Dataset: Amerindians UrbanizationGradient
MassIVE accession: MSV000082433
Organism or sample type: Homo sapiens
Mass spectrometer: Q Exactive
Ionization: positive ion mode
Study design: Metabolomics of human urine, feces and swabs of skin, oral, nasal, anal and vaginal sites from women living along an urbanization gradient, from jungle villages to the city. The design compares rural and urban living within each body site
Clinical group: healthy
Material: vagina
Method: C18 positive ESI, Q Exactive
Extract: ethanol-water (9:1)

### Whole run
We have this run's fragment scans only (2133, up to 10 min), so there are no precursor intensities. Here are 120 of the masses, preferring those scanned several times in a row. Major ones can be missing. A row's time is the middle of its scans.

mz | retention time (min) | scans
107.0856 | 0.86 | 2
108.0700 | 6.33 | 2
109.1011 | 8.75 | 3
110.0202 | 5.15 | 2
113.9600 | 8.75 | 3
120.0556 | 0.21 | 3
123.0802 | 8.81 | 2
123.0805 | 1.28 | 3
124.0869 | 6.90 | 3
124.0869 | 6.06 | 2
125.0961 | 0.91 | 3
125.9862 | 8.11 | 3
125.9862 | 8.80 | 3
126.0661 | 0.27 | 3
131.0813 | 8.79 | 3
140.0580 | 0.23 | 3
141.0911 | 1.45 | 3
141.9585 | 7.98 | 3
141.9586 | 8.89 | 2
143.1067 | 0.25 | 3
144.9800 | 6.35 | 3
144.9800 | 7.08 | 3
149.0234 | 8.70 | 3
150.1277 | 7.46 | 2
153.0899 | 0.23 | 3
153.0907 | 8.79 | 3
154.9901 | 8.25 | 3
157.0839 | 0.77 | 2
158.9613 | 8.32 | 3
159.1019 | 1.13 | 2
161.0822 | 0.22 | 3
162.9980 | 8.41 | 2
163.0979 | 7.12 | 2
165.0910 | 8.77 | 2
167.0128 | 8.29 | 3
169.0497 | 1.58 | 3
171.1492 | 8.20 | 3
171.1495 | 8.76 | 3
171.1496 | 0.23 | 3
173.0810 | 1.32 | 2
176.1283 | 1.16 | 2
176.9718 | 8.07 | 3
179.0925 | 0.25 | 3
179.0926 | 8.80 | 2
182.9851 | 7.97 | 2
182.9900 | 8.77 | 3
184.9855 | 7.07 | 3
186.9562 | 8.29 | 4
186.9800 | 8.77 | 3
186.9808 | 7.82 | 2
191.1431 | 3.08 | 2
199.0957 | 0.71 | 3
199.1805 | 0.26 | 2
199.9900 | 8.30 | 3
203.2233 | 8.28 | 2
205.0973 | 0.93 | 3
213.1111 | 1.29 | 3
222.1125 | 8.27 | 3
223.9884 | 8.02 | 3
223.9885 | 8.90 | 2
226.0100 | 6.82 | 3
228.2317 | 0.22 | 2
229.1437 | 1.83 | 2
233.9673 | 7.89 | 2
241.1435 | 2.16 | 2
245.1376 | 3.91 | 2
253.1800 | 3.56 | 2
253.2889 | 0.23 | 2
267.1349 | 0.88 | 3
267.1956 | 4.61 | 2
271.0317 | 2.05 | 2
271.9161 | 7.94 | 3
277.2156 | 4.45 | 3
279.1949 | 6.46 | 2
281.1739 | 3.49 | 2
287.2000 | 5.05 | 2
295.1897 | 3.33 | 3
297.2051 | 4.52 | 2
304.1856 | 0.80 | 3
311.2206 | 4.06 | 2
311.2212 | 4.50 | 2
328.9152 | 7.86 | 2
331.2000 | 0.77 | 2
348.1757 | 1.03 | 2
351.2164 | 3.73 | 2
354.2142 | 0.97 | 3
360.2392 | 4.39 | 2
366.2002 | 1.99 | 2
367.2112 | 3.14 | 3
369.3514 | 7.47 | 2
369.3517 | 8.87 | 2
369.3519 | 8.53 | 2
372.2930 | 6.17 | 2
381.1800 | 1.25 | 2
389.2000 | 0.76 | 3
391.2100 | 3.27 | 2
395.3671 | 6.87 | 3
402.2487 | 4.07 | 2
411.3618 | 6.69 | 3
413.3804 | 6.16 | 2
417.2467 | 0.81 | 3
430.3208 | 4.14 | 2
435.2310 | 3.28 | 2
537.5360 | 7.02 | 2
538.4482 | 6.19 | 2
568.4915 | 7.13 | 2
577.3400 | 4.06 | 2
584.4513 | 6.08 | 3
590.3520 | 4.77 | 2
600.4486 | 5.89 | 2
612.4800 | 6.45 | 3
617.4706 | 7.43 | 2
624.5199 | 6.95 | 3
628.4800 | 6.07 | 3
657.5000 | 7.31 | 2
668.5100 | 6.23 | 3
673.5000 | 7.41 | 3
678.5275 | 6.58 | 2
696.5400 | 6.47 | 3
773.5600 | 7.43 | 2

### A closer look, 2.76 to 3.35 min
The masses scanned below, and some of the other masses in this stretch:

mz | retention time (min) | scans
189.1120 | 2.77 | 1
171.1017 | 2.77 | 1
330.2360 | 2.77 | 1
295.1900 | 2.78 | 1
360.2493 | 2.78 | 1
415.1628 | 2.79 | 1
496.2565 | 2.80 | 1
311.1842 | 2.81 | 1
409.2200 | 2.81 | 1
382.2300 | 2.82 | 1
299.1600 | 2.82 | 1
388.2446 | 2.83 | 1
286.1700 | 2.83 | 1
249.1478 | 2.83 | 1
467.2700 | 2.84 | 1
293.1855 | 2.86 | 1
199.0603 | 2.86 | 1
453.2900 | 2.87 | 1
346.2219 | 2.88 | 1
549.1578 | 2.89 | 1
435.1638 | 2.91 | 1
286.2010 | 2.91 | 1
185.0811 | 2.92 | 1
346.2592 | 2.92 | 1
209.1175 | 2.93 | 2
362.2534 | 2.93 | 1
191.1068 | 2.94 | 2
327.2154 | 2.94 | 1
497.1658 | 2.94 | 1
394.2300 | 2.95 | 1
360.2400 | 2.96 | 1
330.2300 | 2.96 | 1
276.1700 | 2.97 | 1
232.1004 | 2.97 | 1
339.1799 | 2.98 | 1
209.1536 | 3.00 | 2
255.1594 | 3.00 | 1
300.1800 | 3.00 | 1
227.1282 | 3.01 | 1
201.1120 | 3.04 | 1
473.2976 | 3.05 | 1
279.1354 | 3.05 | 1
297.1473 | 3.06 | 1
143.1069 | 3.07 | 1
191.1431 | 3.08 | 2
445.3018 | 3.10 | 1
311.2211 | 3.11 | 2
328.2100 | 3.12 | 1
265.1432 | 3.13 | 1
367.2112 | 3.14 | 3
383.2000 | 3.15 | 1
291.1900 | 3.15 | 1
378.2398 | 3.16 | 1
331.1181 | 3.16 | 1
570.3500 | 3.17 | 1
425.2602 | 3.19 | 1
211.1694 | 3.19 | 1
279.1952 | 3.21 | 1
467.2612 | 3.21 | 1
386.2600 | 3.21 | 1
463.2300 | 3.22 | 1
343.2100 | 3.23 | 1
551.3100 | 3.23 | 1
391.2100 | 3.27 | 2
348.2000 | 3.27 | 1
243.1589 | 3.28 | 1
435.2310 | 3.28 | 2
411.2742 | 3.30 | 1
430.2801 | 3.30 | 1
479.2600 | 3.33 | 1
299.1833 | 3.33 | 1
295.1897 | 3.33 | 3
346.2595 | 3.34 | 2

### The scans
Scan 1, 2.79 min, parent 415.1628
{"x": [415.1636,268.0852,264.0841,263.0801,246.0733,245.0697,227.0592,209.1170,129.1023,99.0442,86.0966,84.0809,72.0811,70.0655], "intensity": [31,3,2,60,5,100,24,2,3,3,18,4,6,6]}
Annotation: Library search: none. Tentative formulas, best first: C20H23N4O6+ 0.12. Low-mass fragments fit 86.0966 C5H12N+, 72.0811 C4H10N+, 70.0655 C4H8N+.

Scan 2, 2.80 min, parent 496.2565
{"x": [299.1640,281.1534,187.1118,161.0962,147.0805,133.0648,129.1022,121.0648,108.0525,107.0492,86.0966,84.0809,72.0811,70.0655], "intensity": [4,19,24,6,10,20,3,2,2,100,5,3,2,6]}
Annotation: Tentative composition C25H38NO9+. This ion alone may not settle the call. Estimated probability 0.53.
Fragment ions:
- 187.1118 C13H15O+
- 161.0962 C11H13O+
- 147.0805 C10H11O+
- 133.0648 C9H9O+
- 107.0492 C7H7O+

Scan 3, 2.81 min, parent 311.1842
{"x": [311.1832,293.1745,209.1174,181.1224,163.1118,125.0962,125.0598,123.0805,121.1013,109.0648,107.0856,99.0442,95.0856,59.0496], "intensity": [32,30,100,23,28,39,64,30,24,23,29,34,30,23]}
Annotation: Tentative composition C17H27O5+. A better scan would help confirm this. Estimated probability 0.75.
Fragment ions:
- 311.1832 C17H27O5+ (precursor)
- 293.1745 C17H25O4+
- 209.1174 C12H17O3+
- 181.1224 C11H17O2+
- 163.1118 C11H15O+
- 125.0598 C7H9O2+
- 109.0648 C7H9O+
- 107.0856 C8H11+
- 99.0442 C5H7O2+
- 95.0856 C7H11+
- 59.0496 C3H7O+

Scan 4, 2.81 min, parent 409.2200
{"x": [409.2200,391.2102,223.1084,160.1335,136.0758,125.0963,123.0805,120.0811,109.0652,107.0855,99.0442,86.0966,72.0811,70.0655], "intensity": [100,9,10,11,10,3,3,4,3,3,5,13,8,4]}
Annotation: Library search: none. Tentative formulas, best first: C17H33N2O9+ 0.09. Neutral losses: H2O to 391.2102. Low-mass fragments fit 160.1335 C8H18NO2+, 120.0811 C8H10N+, 109.0652 C7H9O+, 107.0855 C8H11+, 86.0966 C5H12N+, 72.0811 C4H10N+, 70.0655 C4H8N+.

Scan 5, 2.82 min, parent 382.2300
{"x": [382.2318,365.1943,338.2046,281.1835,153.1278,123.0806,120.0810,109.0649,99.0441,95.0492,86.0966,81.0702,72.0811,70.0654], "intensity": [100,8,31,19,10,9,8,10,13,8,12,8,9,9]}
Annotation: Ion C17H33N3NaO5+, likely [M+Na]+ of C17H33N3O5; structure open. This ion alone may not settle the call. Estimated probability 0.72.
Fragment ions:
- 382.2318 C17H33N3NaO5+ (precursor)
- 338.2046 C15H29N3NaO4+
- 281.1835 C13H26N2NaO3+
- 153.1278 C10H17O+
- 120.0810 C8H10N+
- 109.0649 C7H9O+
- 99.0441 C5H7O2+
- 95.0492 C6H7O+
- 86.0966 C5H12N+
- 81.0702 C6H9+
- 72.0811 C4H10N+
- 70.0654 C4H8N+

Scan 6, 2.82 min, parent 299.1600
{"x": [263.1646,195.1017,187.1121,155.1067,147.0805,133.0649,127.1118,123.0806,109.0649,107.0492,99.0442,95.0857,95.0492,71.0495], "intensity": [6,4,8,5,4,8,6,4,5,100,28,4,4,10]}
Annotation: Tentative composition C17H24NaO3+. This ion alone may not settle the call. Estimated probability 0.62.
Fragment ions:
- 263.1646 C16H23O3+
- 195.1017 C11H15O3+
- 187.1121 C13H15O+
- 155.1067 C9H15O2+
- 147.0805 C10H11O+
- 133.0649 C9H9O+
- 127.1118 C8H15O+
- 109.0649 C7H9O+
- 107.0492 C7H7O+
- 99.0442 C5H7O2+
- 95.0857 C7H11+
- 71.0495 C4H7O+

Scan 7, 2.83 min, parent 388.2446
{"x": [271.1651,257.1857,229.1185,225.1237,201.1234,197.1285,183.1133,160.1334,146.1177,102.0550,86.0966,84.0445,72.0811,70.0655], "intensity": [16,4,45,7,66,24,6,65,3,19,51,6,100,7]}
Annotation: Ion C18H34N3O6+, likely [M+H]+ of C18H33N3O6; structure open. Estimated probability 0.99. Class: Polypeptides.
Fragment ions:
- 271.1651 C13H23N2O4+
- 229.1185 C10H17N2O4+
- 225.1237 C11H17N2O3+
- 201.1234 C9H17N2O3+
- 197.1285 C10H17N2O2+
- 183.1133 C9H15N2O2+
- 160.1334 C8H18NO2+
- 102.0550 C4H8NO2+
- 86.0966 C5H12N+
- 84.0445 C4H6NO+
- 72.0811 C4H10N+
- 70.0655 C4H8N+

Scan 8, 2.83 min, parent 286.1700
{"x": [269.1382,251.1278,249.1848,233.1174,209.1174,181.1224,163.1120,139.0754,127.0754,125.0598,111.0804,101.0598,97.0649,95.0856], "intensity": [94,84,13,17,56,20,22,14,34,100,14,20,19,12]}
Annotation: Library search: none. No formula scored well. Low-mass fragments fit 95.0856 C7H11+.

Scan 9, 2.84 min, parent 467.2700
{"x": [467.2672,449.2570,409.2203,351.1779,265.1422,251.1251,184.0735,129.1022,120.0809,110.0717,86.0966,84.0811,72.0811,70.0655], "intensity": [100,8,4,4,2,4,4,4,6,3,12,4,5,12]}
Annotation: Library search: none. No formula scored well. Low-mass fragments fit 120.0809 C8H10N+, 86.0966 C5H12N+, 84.0811 C5H10N+, 72.0811 C4H10N+, 70.0655 C4H8N+.

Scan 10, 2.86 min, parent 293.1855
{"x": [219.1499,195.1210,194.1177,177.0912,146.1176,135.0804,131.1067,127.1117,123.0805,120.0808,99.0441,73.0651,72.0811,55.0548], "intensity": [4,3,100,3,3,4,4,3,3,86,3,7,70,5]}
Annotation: Likely CCOC(=O)C(Cc1ccccc1)NC(=O)C(N)C(C)C or a close isomer (C16H24N2O3, [M+H]+). Estimated probability 0.73. Class: Carboxylic acids and derivatives.
Fragment ions:
- 194.1177 C11H16NO2+
- 120.0808 C8H10N+
- 73.0651 C4H9O+
- 72.0811 C4H10N+
- 55.0548 C4H7+

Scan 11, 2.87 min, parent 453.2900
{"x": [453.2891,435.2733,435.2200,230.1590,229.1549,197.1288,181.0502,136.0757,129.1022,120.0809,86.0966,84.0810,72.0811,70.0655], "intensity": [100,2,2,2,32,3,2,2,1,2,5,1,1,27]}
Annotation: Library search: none. No formula scored well. Low-mass fragments fit 120.0809 C8H10N+, 86.0966 C5H12N+, 70.0655 C4H8N+.

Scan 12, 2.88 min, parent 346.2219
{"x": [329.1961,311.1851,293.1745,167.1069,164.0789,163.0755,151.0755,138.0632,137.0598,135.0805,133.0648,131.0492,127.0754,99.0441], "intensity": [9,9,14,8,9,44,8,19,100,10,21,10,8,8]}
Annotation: Ion C17H32NO6+, likely [M+NH4]+ of C17H28O6; structure open. Estimated probability 0.86.
Fragment ions:
- 329.1961 C17H29O6+
- 311.1851 C17H27O5+
- 293.1745 C17H25O4+
- 167.1069 C10H15O2+
- 163.0755 C10H11O2+
- 151.0755 C9H11O2+
- 137.0598 C8H9O2+
- 135.0805 C9H11O+
- 133.0648 C9H9O+
- 131.0492 C9H7O+
- 127.0754 C7H11O2+
- 99.0441 C5H7O2+

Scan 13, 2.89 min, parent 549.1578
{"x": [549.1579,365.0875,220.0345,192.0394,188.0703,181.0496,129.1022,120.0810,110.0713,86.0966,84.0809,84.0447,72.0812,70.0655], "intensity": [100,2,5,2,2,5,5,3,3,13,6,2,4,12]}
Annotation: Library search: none. No formula scored well. Low-mass fragments fit 120.0810 C8H10N+, 86.0966 C5H12N+, 84.0809 C5H10N+, 84.0447 C4H6NO+, 72.0812 C4H10N+, 70.0655 C4H8N+.

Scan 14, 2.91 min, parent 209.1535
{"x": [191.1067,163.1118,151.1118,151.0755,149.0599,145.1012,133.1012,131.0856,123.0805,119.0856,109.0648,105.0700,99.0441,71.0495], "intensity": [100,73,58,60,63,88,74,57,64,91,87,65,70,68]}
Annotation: Ion C13H21O2+, likely [M+H]+ of C13H20O2; structure open. Estimated probability 0.75.
Structure candidates for C13H20O2 [M+H]+, most likely first:
- CC(=O)C=CC12OC1(C)CCCC2(C)C: 0.04
- CC(=O)C=CC1C(C)=CC(O)CC1(C)C: 0.04
- CC(=O)C=CC1C(C)=CCC(O)C1(C)C: 0.04
- other: 0.88
Fragment ions:
- 163.1118 C11H15O+
- 151.1118 C10H15O+
- 151.0755 C9H11O2+
- 145.1012 C11H13+
- 131.0856 C10H11+
- 119.0856 C9H11+
- 109.0648 C7H9O+
- 105.0700 C8H9+
- 99.0441 C5H7O2+
- 71.0495 C4H7O+

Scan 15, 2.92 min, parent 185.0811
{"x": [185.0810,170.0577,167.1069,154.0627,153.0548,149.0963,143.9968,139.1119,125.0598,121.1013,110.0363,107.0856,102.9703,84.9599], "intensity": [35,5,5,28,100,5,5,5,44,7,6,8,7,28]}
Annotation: Ion formula C9H13O4+; adduct and structure open. Estimated probability 1.00.
Fragment ions:
- 185.0810 C9H13O4+ (precursor)
- 154.0627 C8H10O3+•
- 153.0548 C8H9O3+
- 125.0598 C7H9O2+
- 107.0856 C8H11+

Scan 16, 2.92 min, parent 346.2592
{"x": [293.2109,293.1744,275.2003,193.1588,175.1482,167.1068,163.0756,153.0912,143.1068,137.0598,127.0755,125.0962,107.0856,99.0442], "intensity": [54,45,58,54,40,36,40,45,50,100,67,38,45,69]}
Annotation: Ion C18H36NO5+, likely [M+NH4]+ of C18H32O5; structure open. Estimated probability 0.88.
Fragment ions:
- 293.2109 C18H29O3+
- 275.2003 C18H27O2+
- 175.1482 C13H19+
- 167.1068 C10H15O2+
- 163.0756 C10H11O2+
- 153.0912 C9H13O2+
- 143.1068 C8H15O2+
- 137.0598 C8H9O2+
- 127.0755 C7H11O2+
- 107.0856 C8H11+
- 99.0442 C5H7O2+

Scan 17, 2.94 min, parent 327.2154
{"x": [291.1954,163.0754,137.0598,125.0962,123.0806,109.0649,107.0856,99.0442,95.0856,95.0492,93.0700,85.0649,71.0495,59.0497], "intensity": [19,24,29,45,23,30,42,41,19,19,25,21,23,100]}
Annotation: Ion C18H31O5+, likely [M+H]+ of C18H30O5; structure open. Estimated probability 0.84.
Fragment ions:
- 291.1954 C18H27O3+
- 163.0754 C10H11O2+
- 137.0598 C8H9O2+
- 109.0649 C7H9O+
- 107.0856 C8H11+
- 99.0442 C5H7O2+
- 95.0856 C7H11+
- 95.0492 C6H7O+
- 93.0700 C7H9+
- 85.0649 C5H9O+
- 71.0495 C4H7O+
- 59.0497 C3H7O+

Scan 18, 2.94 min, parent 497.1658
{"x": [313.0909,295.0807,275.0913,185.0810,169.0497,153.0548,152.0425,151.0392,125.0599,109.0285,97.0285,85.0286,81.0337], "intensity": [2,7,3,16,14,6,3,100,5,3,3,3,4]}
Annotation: Tentatively COc1cc(C(=O)OCC2OC(Oc3cc(OC)c(OC)c(OC)c3)C(O)C(O)C2O)ccc1O or a related isomer (C23H28O12, [M+H]+). Estimated probability 0.53. Class: Tannins.
Fragment ions:
- 295.0807 C14H15O7+
- 185.0810 C9H13O4+
- 169.0497 C8H9O4+
- 153.0548 C8H9O3+
- 151.0392 C8H7O3+
- 125.0599 C7H9O2+

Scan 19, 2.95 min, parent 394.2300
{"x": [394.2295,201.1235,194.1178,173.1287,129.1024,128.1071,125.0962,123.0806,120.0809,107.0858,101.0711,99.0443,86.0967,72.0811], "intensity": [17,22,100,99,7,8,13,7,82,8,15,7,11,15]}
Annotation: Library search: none. Tentative formulas, best first: C15H32N5O7+ 0.11. Low-mass fragments fit 120.0809 C8H10N+, 107.0858 C8H11+, 101.0711 C4H9N2O+, 99.0443 C5H7O2+, 86.0967 C5H12N+, 72.0811 C4H10N+.

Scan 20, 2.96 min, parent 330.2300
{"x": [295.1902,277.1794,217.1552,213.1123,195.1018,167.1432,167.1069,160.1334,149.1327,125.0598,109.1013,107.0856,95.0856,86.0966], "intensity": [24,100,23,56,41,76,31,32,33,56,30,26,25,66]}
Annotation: Ion formula C17H32NO5+; adduct and structure open. Estimated probability 0.96.
Fragment ions:
- 295.1902 C17H27O4+
- 277.1794 C17H25O3+
- 213.1123 C11H17O4+
- 167.1432 C11H19O+
- 167.1069 C10H15O2+
- 160.1334 C8H18NO2+
- 149.1327 C11H17+
- 125.0598 C7H9O2+
- 109.1013 C8H13+
- 107.0856 C8H11+
- 95.0856 C7H11+

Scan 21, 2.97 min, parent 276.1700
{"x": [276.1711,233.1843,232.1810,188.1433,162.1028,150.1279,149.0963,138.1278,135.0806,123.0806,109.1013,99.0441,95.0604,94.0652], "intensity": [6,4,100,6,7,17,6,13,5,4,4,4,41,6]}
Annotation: Ion formula C15H22N3O2+; adduct and structure open. Estimated probability 0.95.
Structure candidates for C15H21N3O2 [M+H]+, most likely first:
- CCCCCc1cccn1C(Cc1cnc[nH]1)C(=O)O (in silico): 0.12
- other: 0.88
Fragment ions:
- 276.1711 C15H22N3O2+ (precursor)
- 232.1810 C14H22N3+
- 188.1433 C13H18N+
- 162.1028 C9H12N3+
- 150.1279 C10H16N+
- 149.0963 C10H13O+
- 138.1278 C9H16N+
- 135.0806 C9H11O+
- 109.1013 C8H13+
- 95.0604 C5H7N2+
- 94.0652 C6H8N+

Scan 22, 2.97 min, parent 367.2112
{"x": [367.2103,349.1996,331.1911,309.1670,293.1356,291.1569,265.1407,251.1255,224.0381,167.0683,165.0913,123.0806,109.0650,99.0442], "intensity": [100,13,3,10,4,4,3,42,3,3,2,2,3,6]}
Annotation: Probably not a sample metabolite as such: magnesium adduct ion, MgC16H36O5Cl+. Estimated probability 0.67.

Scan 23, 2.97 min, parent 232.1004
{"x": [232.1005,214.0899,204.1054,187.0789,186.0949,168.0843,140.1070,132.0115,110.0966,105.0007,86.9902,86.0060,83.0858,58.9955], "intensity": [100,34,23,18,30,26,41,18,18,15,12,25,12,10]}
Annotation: Tentative composition C10H18NO3S+. Estimated probability 0.66.
Structure candidates for C10H17NO3S [M+H]+, most likely first:
- CCCCCC(=O)C1NC(C(=O)O)CS1 (in silico): 0.17
- other: 0.83
Fragment ions:
- 232.1005 C10H18NO3S+ (precursor)
- 214.0899 C10H16NO2S+
- 204.1054 C9H18NO2S+
- 187.0789 C9H15O2S+
- 186.0949 C9H16NOS+
- 168.0843 C9H14NS+
- 140.1070 C8H14NO+
- 132.0115 C4H6NO2S+
- 110.0966 C7H12N+
- 105.0007 C3H5O2S+
- 86.9902 C3H3OS+
- 86.0060 C3H4NS+
- 83.0858 C6H11+
- 58.9955 C2H3S+

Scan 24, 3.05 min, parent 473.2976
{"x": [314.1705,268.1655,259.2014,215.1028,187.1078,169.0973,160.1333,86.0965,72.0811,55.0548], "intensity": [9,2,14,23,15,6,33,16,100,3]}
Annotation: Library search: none. No formula scored well. Low-mass fragments fit 86.0965 C5H12N+, 72.0811 C4H10N+.

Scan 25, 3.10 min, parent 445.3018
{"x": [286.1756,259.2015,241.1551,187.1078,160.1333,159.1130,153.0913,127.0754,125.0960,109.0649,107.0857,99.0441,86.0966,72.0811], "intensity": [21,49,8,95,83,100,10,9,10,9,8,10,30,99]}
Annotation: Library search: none. Tentative formulas, best first: C21H41N4O6+ 0.16. Low-mass fragments fit 107.0857 C8H11+, 86.0966 C5H12N+, 72.0811 C4H10N+.

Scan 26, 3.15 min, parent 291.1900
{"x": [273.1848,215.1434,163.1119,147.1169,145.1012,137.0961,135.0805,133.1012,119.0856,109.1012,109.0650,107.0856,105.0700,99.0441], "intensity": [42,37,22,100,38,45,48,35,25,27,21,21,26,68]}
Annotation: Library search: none. Tentative formulas, best first: C13H27N2O5+ 0.10. Low-mass fragments fit 147.1169 C11H15+, 145.1012 C11H13+, 119.0856 C9H11+, 109.1012 C8H13+, 107.0856 C8H11+, 105.0700 C8H9+.

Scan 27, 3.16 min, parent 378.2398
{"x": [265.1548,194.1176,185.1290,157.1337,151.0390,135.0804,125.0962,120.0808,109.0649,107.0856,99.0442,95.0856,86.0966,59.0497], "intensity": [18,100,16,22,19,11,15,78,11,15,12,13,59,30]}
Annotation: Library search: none. Tentative formulas, best first: C20H32N3O4+ 0.09. Low-mass fragments fit 120.0808 C8H10N+, 107.0856 C8H11+, 95.0856 C7H11+, 86.0966 C5H12N+, 59.0497 C3H7O+.

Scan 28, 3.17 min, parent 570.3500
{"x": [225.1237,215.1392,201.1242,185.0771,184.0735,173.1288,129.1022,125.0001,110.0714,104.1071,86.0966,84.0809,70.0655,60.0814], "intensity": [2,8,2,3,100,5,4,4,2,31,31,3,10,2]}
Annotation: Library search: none. No formula scored well. Low-mass fragments fit 104.1071 C5H14NO+, 86.0966 C5H12N+, 70.0655 C4H8N+.

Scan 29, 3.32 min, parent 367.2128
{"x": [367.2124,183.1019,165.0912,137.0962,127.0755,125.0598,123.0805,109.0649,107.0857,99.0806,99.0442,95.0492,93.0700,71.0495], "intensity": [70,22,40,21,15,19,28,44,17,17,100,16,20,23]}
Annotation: Ion C20H31O6+, likely [M+H]+ of C20H30O6; structure open. Estimated probability 0.82.
Fragment ions:
- 367.2124 C20H31O6+ (precursor)
- 183.1019 C10H15O3+
- 165.0912 C10H13O2+
- 137.0962 C9H13O+
- 127.0755 C7H11O2+
- 125.0598 C7H9O2+
- 109.0649 C7H9O+
- 107.0857 C8H11+
- 99.0806 C6H11O+
- 99.0442 C5H7O2+
- 95.0492 C6H7O+
- 93.0700 C7H9+
- 71.0495 C4H7O+

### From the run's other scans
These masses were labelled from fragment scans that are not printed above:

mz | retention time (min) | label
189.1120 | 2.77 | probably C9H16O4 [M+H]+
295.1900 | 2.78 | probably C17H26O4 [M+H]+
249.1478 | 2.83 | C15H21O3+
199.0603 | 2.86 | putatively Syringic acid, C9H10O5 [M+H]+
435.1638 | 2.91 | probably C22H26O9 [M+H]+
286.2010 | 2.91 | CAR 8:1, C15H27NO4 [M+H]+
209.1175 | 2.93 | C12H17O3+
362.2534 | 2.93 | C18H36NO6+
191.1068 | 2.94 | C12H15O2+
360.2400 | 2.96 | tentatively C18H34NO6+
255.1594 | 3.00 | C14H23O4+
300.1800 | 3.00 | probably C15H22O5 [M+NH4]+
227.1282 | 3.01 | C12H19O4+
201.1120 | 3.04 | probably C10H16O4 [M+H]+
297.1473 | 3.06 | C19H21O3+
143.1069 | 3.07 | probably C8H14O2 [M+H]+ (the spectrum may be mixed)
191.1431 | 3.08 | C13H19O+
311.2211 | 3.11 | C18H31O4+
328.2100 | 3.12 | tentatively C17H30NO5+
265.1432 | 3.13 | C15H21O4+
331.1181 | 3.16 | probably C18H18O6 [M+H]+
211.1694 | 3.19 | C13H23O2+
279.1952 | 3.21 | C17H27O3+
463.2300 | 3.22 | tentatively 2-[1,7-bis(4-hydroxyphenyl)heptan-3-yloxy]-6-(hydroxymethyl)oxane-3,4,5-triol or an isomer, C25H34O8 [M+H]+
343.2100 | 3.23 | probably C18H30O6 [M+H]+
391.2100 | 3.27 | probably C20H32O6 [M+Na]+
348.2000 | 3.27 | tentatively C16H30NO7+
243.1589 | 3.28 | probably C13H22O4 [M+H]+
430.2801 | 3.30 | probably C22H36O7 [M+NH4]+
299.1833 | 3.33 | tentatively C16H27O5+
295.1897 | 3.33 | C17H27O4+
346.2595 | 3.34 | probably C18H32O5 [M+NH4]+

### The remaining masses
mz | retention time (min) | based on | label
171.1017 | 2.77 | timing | probably [M+H-H2O]+ of the molecule that gives 189.1120 (C9H16O4)
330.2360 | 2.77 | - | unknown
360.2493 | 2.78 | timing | probably [M+H]+ of the molecule that gives 382.2300 (C17H33N3O5)
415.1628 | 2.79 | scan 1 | unknown
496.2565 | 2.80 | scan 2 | tentatively C25H38NO9+
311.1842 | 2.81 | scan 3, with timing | probably [M+H-H2O]+ of the molecule that gives 346.2219 (C17H28O6)
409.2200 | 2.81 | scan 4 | unknown
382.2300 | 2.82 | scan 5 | probably C17H33N3O5 [M+Na]+
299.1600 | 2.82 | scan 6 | tentatively C17H24NaO3+
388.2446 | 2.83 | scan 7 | probably C18H33N3O6 [M+H]+
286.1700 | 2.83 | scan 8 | unknown
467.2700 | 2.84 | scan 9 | unknown
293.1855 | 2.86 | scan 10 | likely CCOC(=O)C(Cc1ccccc1)NC(=O)C(N)C(C)C or an isomer, C16H24N2O3 [M+H]+
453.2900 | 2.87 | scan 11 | unknown
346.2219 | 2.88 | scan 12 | probably C17H28O6 [M+NH4]+
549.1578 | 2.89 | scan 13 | unknown
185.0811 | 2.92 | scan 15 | C9H13O4+
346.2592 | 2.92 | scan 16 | probably C18H32O5 [M+NH4]+
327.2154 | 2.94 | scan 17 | probably C18H30O5 [M+H]+
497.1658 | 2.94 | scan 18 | tentatively COc1cc(C(=O)OCC2OC(Oc3cc(OC)c(OC)c(OC)c3)C(O)C(O)C2O)ccc1O or an isomer, C23H28O12 [M+H]+
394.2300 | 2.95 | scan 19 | unknown
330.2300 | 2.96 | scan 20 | C17H32NO5+
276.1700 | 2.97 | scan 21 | C15H22N3O2+
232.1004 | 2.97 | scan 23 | tentatively C10H18NO3S+
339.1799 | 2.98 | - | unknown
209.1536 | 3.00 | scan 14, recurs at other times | probably C13H20O2 [M+H]+ (perhaps background, or a peak's tail)
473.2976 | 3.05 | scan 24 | unknown
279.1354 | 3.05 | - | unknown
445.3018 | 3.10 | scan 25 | unknown
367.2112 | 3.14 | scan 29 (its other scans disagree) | probably C20H30O6 [M+H]+
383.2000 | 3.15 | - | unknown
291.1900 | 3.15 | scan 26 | unknown
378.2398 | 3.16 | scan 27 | unknown
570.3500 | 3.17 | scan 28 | unknown
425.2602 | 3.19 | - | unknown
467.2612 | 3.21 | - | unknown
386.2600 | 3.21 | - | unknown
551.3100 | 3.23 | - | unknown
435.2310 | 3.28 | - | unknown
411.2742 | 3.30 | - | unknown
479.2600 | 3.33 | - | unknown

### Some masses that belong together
- At 2.77 min, 2 masses probably come from one molecule, C9H16O4: 189.1120 [M+H]+ and 171.1017 [M+H-H2O]+.
- At 2.82 min, 2 masses probably come from one molecule, C17H33N3O5: 382.2300 [M+Na]+ and 360.2493 [M+H]+.
- At 2.88 min, 2 masses probably come from one molecule, C17H28O6: 346.2219 [M+NH4]+ and 311.1842 [M+H-H2O]+.